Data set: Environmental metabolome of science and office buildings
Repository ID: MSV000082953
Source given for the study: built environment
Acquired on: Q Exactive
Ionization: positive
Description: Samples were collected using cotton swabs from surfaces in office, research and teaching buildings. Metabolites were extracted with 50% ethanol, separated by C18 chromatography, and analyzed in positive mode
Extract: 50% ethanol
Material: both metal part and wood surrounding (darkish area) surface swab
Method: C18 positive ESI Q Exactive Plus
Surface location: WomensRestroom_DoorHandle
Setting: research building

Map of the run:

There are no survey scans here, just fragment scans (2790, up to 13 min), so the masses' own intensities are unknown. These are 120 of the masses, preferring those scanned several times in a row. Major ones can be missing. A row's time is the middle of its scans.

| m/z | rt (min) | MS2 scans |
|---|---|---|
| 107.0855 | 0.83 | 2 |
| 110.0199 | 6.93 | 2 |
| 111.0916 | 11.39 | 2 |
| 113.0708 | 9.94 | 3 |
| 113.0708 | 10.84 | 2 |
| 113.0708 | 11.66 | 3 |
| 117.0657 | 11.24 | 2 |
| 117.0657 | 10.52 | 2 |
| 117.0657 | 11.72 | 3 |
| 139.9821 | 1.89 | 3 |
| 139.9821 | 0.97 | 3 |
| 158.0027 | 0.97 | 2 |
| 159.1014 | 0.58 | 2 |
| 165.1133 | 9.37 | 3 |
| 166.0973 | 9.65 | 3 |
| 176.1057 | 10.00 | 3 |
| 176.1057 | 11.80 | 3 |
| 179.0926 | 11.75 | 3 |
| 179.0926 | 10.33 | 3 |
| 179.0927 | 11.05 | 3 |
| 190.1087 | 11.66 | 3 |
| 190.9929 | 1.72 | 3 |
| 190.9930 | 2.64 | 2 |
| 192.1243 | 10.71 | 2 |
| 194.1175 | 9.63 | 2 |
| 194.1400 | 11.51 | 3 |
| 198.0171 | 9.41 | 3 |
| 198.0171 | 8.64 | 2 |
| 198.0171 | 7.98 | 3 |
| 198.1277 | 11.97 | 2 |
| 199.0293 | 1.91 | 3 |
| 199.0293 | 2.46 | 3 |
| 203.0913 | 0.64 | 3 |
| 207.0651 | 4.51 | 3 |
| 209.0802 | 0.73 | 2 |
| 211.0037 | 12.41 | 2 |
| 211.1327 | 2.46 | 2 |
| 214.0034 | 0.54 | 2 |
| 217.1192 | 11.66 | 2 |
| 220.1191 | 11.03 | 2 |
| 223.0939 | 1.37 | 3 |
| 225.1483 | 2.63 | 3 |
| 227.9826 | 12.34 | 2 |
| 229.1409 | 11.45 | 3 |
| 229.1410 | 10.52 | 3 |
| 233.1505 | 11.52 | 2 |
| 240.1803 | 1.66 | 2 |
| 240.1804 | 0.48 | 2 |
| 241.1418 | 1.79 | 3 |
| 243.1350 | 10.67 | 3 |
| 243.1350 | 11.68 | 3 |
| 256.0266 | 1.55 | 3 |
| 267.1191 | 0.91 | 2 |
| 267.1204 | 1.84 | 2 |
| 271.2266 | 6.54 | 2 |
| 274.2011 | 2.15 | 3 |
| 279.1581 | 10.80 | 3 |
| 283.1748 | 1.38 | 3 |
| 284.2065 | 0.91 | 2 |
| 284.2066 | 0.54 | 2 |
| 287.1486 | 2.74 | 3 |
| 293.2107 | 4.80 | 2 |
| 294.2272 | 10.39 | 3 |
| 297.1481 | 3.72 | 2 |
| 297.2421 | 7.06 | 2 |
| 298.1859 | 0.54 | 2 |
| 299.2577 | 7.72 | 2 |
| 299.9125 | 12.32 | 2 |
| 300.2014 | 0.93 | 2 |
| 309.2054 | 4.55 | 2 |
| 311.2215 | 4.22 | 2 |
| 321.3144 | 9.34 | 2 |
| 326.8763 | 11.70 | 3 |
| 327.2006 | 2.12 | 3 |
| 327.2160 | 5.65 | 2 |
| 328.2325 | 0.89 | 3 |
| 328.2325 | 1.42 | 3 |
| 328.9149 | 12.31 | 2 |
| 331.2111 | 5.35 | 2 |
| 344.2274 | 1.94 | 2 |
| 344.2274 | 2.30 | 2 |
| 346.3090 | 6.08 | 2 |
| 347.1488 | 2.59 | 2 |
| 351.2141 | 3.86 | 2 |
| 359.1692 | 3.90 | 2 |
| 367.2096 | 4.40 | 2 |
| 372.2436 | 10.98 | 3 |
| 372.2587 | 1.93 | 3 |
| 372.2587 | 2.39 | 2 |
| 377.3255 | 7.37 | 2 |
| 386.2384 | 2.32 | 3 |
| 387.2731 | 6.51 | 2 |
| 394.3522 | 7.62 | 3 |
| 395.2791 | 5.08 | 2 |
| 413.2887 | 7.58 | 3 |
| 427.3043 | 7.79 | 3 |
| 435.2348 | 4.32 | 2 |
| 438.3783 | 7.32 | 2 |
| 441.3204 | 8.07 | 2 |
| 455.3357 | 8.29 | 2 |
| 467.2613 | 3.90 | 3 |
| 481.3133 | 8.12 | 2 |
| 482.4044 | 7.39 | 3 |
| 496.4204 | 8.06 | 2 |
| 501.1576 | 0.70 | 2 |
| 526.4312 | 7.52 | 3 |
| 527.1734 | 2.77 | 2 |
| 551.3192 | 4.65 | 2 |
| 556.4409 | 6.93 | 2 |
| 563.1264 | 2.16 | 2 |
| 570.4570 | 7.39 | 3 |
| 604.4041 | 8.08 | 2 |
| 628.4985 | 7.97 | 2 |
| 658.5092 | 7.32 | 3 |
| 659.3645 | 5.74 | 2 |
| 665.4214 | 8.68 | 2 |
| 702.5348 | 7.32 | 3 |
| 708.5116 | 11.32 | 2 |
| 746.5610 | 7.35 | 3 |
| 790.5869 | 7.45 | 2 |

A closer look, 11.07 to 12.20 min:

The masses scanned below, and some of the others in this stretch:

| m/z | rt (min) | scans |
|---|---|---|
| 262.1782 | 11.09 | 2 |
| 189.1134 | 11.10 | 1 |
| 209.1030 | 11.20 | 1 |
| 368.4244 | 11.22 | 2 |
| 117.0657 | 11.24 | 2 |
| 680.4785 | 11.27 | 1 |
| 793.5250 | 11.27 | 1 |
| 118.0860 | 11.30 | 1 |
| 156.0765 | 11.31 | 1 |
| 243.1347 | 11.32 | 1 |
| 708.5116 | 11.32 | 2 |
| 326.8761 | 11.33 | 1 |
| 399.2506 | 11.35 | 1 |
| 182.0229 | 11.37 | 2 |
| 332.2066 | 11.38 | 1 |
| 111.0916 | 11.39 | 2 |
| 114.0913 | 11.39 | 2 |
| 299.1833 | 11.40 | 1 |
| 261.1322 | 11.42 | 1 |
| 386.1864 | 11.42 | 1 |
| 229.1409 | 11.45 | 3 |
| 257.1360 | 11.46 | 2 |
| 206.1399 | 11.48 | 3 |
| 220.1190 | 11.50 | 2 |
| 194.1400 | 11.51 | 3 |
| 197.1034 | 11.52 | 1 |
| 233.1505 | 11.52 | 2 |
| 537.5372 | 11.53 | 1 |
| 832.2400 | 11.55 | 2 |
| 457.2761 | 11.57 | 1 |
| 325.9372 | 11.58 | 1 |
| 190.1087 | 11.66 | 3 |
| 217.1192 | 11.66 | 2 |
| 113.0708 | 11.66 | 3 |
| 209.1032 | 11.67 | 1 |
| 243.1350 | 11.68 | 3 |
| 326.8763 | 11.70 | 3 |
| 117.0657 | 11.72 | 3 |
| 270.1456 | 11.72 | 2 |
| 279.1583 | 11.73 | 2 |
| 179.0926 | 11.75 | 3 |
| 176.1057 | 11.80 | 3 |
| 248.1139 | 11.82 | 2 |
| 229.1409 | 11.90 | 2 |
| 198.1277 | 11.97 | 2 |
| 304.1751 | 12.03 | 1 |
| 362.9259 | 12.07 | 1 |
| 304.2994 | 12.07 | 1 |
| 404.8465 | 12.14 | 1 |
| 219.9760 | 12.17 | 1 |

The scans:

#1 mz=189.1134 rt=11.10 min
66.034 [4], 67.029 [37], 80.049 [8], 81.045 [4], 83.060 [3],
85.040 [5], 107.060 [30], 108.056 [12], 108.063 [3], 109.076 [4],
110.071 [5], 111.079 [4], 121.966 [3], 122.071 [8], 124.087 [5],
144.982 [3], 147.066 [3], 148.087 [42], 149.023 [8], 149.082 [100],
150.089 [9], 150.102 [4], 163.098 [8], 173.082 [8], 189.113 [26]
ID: The ion is C10H13N4+. A better scan would help confirm this. Confidence 0.92.
Assigned peaks:
  189.113 = C10H13N4+ precursor
  173.082 = C9H9N4+ loss of CH4
  163.098 = C8H11N4+ loss of C2H2
  150.102 = C8H12N3+ loss of C2HN
  149.082 = C7H9N4+ loss of C3H4
  148.087 = C8H10N3+ loss of C2H3N
  124.087 = C6H10N3+ loss of C4H3N
  122.071 = C6H8N3+ loss of C4H5N
  110.071 = C5H8N3+ loss of C5H5N
  108.056 = C5H6N3+ loss of C5H7N
  107.060 = C6H7N2+ loss of C4H6N2
  80.049 = C5H6N+ loss of C5H7N3
  67.029 = C3H3N2+ loss of C7H10N2
  66.034 = C4H4N+ loss of C6H9N3

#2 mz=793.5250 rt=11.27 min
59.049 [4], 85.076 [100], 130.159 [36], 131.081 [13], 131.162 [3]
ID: Fragments with one fitting formula: 131.081 C5H11N2O2+, 130.159 C8H20N+, 85.076 C4H9N2+.

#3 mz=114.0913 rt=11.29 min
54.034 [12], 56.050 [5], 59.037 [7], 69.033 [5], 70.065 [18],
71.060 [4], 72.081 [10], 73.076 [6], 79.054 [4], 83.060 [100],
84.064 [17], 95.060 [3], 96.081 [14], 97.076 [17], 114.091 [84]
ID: Likely formula C6H11NO ([M+H]+, ion C6H12NO+).

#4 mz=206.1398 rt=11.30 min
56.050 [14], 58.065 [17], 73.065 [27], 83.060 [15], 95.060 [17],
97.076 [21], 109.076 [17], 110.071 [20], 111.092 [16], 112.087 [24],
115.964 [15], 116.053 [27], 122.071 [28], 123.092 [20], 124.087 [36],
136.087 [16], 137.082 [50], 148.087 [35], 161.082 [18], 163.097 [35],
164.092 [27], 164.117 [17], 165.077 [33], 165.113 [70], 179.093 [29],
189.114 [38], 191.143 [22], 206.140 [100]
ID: Best ion formula, uncertain: C10H16N5+. Confidence 0.88.
Assigned peaks:
  206.140 = C10H16N5+ precursor
  189.114 = C10H13N4+ loss of NH3
  165.113 = C8H13N4+ loss of C2H3N
  164.117 = C9H14N3+ loss of CH2N2
  164.092 = C7H10N5+ loss of C3H6
  163.097 = C8H11N4+ loss of C2H5N
  161.082 = C8H9N4+ loss of C2H7N
  148.087 = C8H10N3+ loss of C2H6N2
  137.082 = C6H9N4+ loss of C4H7N
  136.087 = C7H10N3+ loss of C3H6N2
  124.087 = C6H10N3+ loss of C4H6N2
  123.092 = C7H11N2+ loss of C3H5N3
  122.071 = C6H8N3+ loss of C4H8N2
  112.087 = C5H10N3+ loss of C5H6N2
  111.092 = C6H11N2+ loss of C4H5N3
  110.071 = C5H8N3+ loss of C5H8N2
  109.076 = C6H9N2+ loss of C4H7N3
  97.076 = C5H9N2+ loss of C5H7N3
  95.060 = C5H7N2+ loss of C5H9N3
  83.060 = C4H7N2+ loss of C6H9N3
  58.065 = C3H8N+ loss of C7H8N4
  56.050 = C3H6N+ loss of C7H10N4

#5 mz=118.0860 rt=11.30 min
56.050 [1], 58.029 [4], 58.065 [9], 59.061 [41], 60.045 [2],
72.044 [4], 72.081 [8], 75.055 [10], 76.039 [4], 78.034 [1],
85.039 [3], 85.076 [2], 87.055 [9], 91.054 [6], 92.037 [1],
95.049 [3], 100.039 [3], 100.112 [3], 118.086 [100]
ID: The ion is C5H12NO2+.

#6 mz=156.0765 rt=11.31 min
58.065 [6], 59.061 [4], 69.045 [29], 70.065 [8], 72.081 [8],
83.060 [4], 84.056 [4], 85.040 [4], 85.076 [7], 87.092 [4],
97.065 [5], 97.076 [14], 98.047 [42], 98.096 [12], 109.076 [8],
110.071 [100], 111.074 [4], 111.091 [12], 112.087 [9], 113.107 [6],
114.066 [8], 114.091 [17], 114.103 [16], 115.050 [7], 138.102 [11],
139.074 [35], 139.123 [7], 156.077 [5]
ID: Likely histidine, NC(Cc1c[nH]cn1)C(=O)O (C6H9N3O2, [M+H]+). Confidence 0.76.
Candidates for C6H9N3O2 [M+H]+, with the chance of each:
  histidine, NC(Cc1c[nH]cn1)C(=O)O (0.76)
  none of these (0.24)
Assigned peaks:
  156.077 = C6H10N3O2+ precursor
  139.074 = C6H9N3O+•
  115.050 = C4H7N2O2+ loss of C2H3N
  114.066 = C4H8N3O+ loss of C2H2O
  112.087 = C5H10N3+ loss of CO2
  110.071 = C5H8N3+ histidine immonium
  97.076 = C5H9N2+ loss of CHNO2
  85.076 = C4H9N2+ loss of C2HNO2
  72.081 = C4H10N+ loss of C2N2O2
  70.065 = C4H8N+ loss of C2H2N2O2
  69.045 = C3H5N2+ loss of C3H5NO2
  59.061 = C2H7N2+ loss of C4H3NO2
  58.065 = C3H8N+ loss of C3H2N2O2

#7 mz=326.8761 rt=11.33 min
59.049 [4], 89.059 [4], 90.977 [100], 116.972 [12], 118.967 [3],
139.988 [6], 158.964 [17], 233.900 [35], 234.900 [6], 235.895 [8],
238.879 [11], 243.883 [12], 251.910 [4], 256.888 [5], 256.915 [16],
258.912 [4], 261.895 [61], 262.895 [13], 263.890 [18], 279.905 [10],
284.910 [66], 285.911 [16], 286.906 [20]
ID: Likely inorganic or metal-containing ion. Confidence 0.80.

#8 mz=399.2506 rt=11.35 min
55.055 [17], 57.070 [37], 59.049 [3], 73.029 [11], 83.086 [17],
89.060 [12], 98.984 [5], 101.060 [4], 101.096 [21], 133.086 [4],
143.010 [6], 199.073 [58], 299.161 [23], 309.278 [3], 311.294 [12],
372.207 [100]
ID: Tri(butoxyethyl)phosphate, CCCCOCCOP(=O)(OCCOCCCC)OCCOCCCC; C18H39O7P, [M+H]+. No standard was run. Confidence 0.94. Class: Organic phosphoric acids and derivatives.
Candidates for C18H39O7P [M+H]+, with the chance of each:
  Tri(butoxyethyl)phosphate, CCCCOCCOP(=O)(OCCOCCCC)OCCOCCCC (0.94)
  none of these (0.06)
Assigned peaks:
  299.161 = C12H28O6P+ loss of C6H12O
  199.073 = C6H16O5P+
  143.010 = C2H8O5P+
  133.086 = C6H13O3+
  101.096 = C6H13O+
  101.060 = C5H9O2+
  98.984 = H4O4P+
  89.060 = C4H9O2+
  83.086 = C6H11+
  73.029 = C3H5O2+
  57.070 = C4H9+
  55.055 = C4H7+

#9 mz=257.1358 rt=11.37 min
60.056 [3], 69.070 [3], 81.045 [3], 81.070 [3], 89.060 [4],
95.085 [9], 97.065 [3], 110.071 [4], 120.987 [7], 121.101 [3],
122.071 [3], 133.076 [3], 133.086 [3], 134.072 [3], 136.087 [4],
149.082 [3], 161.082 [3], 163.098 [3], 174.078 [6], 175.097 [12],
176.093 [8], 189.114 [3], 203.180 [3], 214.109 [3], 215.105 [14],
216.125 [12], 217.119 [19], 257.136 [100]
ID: Fragments with one fitting formula: 161.082 C8H9N4+, 149.082 C7H9N4+, 136.087 C7H10N3+, 133.086 C6H13O3+, 133.076 C8H9N2+, 122.071 C6H8N3+, 121.101 C9H13+, 110.071 C5H8N3+, 95.085 C7H11+, 89.060 C4H9O2+, 81.070 C6H9+, 81.045 C4H5N2+, 69.070 C5H9+.

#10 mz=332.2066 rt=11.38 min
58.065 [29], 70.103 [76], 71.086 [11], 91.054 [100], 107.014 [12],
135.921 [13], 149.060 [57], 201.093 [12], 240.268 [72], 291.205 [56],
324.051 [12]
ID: Best ion formula, uncertain: C16H30NO6+. The call may need more than this one scan. Confidence 0.73.
Assigned peaks:
  149.060 = C9H9O2+
  91.054 = C7H7+
  71.086 = C5H11+
  58.065 = C3H8N+

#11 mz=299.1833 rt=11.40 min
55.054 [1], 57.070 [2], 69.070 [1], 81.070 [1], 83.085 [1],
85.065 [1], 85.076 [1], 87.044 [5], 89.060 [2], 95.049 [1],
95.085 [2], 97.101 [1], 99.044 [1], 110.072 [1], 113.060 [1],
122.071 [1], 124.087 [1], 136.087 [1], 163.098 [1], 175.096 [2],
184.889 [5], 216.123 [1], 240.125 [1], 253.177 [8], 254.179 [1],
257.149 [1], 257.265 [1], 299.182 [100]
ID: Fragments with one fitting formula: 136.087 C7H10N3+, 124.087 C6H10N3+, 122.071 C6H8N3+, 110.072 C5H8N3+, 99.044 C5H7O2+, 97.101 C7H13+, 95.085 C7H11+, 95.049 C6H7O+, 89.060 C4H9O2+, 87.044 C4H7O2+, 85.076 C4H9N2+, 85.065 C5H9O+, 83.085 C6H11+, 81.070 C6H9+, 69.070 C5H9+, 57.070 C4H9+, 55.054 C4H7+.

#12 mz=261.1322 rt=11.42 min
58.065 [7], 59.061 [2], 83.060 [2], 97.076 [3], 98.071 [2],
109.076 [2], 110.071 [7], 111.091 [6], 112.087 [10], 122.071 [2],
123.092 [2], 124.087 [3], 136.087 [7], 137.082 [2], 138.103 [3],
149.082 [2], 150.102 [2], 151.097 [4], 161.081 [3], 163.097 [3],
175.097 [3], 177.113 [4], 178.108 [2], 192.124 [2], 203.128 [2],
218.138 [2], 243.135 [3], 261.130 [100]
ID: Fragments with one fitting formula: 163.097 C7H15O4+, 151.097 C7H11N4+, 150.102 C8H12N3+, 149.082 C7H9N4+, 138.103 C7H12N3+, 137.082 C6H9N4+, 136.087 C7H10N3+, 124.087 C6H10N3+, 123.092 C7H11N2+, 112.087 C5H10N3+, 111.091 C6H11N2+, 110.071 C5H8N3+, 109.076 C6H9N2+, 98.071 C4H8N3+, 97.076 C5H9N2+, 83.060 C4H7N2+, 59.061 C2H7N2+, 58.065 C3H8N+.

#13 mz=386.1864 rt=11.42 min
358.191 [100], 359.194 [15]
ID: Best ion formula, uncertain: C24H24N3O2+. A better scan would help confirm this. Confidence 0.79.
Assigned peaks:
  358.191 = C23H24N3O+ loss of CO

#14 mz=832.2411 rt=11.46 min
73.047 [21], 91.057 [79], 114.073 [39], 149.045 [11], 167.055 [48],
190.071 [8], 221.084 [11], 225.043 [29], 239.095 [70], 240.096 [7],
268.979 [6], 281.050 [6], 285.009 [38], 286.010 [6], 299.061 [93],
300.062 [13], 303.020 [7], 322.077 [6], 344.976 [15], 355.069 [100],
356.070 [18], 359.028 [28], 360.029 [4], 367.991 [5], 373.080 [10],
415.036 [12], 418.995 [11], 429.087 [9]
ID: Likely siloxane background ion. Confidence 0.95.

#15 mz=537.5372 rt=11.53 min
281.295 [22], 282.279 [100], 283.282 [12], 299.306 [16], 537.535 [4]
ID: Tentatively N-[2-(hexadecanoylamino)ethyl]hexadecanamide, CCCCCCCCCCCCCCCC(=O)NCCNC(=O)CCCCCCCCCCCCCCC or a related isomer (C34H68N2O2, [M+H]+). Confidence 0.68. Class: Fatty Acyls.
Assigned peaks:
  537.535 = C34H69N2O2+ precursor
  299.306 = C18H39N2O+
  282.279 = C18H36NO+
  281.295 = C18H37N2+

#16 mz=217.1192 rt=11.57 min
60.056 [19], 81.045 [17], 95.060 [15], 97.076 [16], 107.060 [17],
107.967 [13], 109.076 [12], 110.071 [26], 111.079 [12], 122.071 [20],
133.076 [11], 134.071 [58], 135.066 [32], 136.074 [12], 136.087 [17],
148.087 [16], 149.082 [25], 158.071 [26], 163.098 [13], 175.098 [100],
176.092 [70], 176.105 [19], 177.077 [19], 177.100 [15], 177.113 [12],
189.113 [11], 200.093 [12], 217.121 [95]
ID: Best ion formula, uncertain: C10H13N6+. Confidence 0.74.
Assigned peaks:
  217.121 = C10H13N6+ precursor
  200.093 = C10H10N5+ loss of NH3
  177.100 = C8H11N5+•
  176.105 = C9H12N4+•
  175.098 = C9H11N4+ loss of CH2N2
  163.098 = C8H11N4+ loss of C2H2N2
  158.071 = C9H8N3+ loss of CH5N3
  149.082 = C7H9N4+ loss of C3H4N2
  148.087 = C8H10N3+ loss of C2H3N3
  136.087 = C7H10N3+ loss of C3H3N3
  135.066 = C6H7N4+ loss of C4H6N2
  134.071 = C7H8N3+ loss of C3H5N3
  133.076 = C8H9N2+ loss of C2H4N4
  122.071 = C6H8N3+ loss of C4H5N3
  110.071 = C5H8N3+ loss of C5H5N3
  109.076 = C6H9N2+ loss of C4H4N4
  107.060 = C6H7N2+ loss of C4H6N4
  97.076 = C5H9N2+ loss of C5H4N4
  95.060 = C5H7N2+ loss of C5H6N4
  81.045 = C4H5N2+ loss of C6H8N4

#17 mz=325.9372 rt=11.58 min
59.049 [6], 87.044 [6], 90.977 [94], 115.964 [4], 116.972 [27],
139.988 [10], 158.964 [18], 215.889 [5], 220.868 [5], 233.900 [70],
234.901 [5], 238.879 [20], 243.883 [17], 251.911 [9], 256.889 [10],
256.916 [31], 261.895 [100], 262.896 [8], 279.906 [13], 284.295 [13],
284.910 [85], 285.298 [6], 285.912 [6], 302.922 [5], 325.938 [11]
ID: Likely inorganic or metal-containing ion. Confidence 0.80.

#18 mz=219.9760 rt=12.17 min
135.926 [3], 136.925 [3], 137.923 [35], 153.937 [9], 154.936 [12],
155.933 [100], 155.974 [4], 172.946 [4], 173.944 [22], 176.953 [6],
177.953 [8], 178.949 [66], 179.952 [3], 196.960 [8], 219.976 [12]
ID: Likely inorganic or metal-containing ion. Confidence 0.80.

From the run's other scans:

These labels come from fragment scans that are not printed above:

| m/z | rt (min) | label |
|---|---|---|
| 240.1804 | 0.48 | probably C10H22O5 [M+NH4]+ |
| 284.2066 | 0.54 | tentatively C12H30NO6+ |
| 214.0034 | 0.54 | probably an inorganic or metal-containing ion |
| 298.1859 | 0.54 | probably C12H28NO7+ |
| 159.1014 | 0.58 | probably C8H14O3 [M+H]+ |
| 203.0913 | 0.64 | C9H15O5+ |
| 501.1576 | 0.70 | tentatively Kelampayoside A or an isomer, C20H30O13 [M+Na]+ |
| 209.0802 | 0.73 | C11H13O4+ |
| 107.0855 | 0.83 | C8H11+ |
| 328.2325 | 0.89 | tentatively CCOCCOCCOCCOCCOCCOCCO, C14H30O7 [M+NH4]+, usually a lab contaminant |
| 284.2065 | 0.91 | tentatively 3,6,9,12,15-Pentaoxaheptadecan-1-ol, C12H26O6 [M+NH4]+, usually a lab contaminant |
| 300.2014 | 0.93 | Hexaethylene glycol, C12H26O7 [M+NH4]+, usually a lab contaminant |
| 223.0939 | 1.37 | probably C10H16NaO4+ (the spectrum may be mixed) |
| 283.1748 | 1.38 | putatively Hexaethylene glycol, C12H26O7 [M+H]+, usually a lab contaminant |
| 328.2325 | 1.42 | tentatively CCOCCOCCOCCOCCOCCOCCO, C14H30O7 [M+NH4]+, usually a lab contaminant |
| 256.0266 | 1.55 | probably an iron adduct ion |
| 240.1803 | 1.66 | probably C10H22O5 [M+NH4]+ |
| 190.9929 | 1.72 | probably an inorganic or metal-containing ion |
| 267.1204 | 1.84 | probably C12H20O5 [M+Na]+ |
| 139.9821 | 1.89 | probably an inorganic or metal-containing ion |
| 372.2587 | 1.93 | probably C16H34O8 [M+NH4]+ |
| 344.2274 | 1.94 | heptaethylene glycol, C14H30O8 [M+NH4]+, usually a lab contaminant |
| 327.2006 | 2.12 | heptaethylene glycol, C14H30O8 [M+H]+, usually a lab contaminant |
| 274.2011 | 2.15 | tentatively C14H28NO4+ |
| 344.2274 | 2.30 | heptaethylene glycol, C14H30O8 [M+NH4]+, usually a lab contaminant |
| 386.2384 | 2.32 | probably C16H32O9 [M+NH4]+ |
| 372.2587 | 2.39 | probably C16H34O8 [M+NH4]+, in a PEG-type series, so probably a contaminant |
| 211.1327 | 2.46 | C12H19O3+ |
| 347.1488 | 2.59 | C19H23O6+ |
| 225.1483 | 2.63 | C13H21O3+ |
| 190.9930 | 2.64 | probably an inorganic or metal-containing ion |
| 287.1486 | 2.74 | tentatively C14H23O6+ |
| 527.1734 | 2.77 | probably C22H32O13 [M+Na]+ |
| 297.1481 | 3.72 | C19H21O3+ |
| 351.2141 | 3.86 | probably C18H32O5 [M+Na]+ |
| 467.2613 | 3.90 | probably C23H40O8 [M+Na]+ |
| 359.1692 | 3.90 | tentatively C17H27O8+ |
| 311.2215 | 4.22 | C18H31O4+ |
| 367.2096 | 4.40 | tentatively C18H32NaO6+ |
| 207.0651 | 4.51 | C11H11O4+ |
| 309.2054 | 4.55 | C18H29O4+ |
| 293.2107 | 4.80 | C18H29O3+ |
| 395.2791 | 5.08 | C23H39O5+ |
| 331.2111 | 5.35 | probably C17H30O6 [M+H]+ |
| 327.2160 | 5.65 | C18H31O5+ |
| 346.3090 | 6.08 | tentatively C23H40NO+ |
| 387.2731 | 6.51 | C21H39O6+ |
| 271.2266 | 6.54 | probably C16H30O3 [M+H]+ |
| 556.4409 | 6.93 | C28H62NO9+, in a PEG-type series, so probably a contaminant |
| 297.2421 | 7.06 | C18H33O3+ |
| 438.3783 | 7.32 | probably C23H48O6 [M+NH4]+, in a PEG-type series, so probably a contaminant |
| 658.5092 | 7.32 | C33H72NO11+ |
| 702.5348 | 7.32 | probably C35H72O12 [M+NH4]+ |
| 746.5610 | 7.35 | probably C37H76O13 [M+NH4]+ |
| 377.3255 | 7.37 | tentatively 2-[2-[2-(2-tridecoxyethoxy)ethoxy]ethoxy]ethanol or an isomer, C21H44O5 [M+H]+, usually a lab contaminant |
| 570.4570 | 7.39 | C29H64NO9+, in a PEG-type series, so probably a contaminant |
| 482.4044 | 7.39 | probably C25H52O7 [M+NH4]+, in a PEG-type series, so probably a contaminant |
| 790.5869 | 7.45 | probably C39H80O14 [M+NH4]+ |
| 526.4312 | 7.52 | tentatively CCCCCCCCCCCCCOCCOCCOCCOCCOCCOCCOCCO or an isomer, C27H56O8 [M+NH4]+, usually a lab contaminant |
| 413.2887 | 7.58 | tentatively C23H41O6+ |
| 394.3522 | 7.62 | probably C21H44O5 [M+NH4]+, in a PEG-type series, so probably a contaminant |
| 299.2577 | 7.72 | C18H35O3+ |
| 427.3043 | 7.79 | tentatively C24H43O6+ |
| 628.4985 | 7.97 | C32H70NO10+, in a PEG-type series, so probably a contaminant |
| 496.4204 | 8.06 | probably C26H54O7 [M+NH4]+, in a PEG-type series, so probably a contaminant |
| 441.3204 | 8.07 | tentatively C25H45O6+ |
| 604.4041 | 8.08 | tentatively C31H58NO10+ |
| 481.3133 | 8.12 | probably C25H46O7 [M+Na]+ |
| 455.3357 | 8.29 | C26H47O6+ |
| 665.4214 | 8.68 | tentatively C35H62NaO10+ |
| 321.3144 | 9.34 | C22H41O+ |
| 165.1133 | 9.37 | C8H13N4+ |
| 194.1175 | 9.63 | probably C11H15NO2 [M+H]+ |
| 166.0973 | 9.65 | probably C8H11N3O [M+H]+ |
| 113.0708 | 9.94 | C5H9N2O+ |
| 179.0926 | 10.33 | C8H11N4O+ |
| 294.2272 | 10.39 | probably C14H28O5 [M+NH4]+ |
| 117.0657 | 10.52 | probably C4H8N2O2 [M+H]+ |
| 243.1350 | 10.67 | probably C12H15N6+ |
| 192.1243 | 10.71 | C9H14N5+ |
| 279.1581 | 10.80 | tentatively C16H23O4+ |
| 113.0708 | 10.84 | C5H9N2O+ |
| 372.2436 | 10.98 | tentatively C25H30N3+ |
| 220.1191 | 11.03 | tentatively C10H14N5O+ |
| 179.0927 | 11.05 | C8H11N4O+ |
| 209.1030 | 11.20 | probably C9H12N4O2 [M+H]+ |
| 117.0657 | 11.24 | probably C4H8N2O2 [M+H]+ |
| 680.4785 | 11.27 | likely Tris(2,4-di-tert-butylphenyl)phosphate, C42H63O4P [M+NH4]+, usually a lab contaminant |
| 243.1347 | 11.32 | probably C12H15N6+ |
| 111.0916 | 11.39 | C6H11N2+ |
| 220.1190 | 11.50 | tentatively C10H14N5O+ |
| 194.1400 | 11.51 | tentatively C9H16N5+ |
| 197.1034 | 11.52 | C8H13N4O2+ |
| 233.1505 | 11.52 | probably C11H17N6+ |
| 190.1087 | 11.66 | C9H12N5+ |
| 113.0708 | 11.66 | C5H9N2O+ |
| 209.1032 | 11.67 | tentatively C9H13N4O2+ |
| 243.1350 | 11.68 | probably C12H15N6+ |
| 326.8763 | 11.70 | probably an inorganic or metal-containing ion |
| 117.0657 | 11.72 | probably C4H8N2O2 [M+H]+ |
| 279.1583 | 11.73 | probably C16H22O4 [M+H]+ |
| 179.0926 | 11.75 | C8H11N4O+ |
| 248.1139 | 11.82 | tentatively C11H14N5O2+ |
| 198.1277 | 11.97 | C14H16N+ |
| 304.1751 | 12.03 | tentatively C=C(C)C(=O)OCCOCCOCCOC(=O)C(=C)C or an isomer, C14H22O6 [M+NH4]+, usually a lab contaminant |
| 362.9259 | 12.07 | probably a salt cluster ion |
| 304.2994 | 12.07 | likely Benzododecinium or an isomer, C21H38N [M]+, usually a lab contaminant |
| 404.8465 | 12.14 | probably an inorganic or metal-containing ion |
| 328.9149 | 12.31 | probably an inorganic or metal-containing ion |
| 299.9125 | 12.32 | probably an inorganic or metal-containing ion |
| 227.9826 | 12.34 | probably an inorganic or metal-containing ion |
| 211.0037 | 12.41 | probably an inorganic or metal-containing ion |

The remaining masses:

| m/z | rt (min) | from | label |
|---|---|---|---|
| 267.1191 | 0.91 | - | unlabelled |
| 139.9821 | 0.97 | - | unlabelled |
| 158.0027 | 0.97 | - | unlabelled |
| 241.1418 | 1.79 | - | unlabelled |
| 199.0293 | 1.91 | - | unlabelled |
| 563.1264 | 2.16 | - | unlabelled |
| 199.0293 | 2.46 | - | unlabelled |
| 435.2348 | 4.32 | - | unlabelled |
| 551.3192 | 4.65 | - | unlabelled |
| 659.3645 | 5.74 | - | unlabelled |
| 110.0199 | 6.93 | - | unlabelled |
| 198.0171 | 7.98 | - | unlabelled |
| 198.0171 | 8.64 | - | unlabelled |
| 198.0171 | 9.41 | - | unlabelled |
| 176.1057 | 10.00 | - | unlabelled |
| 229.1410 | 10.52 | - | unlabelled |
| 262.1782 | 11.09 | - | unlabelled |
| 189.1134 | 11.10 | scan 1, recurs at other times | probably C10H13N4+ (perhaps background, or a peak's tail) |
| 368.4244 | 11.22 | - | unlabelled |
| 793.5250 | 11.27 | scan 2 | unlabelled |
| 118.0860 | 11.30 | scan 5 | probably C5H12NO2+ |
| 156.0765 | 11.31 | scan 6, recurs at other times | likely histidine, C6H9N3O2 [M+H]+ (perhaps background, or a peak's tail) |
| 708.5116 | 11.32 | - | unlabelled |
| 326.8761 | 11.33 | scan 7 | probably an inorganic or metal-containing ion |
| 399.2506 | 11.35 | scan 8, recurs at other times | Tri(butoxyethyl)phosphate, C18H39O7P [M+H]+, usually a lab contaminant (perhaps background, or a peak's tail) |
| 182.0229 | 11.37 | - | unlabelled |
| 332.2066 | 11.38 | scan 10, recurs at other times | tentatively C16H30NO6+ (perhaps background, or a peak's tail) |
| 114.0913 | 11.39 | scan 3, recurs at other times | probably C6H11NO [M+H]+ (perhaps background, or a peak's tail) |
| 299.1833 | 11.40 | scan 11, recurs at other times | unlabelled (perhaps background, or a peak's tail) |
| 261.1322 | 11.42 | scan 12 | unlabelled |
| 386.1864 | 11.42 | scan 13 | tentatively C24H24N3O2+ |
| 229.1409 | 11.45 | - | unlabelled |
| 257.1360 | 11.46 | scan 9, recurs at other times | unlabelled (perhaps background, or a peak's tail) |
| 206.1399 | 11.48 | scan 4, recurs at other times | tentatively C10H16N5+ (perhaps background, or a peak's tail) |
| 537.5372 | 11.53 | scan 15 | tentatively N-[2-(hexadecanoylamino)ethyl]hexadecanamide or an isomer, C34H68N2O2 [M+H]+, usually a lab contaminant |
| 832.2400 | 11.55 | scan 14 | probably a siloxane background ion |
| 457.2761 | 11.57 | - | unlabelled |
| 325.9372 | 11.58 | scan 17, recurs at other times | probably an inorganic or metal-containing ion (perhaps background, or a peak's tail) |
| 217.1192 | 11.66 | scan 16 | tentatively C10H13N6+ |
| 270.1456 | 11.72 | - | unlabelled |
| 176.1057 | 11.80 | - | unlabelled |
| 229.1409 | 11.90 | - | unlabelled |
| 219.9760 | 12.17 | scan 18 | probably an inorganic or metal-containing ion |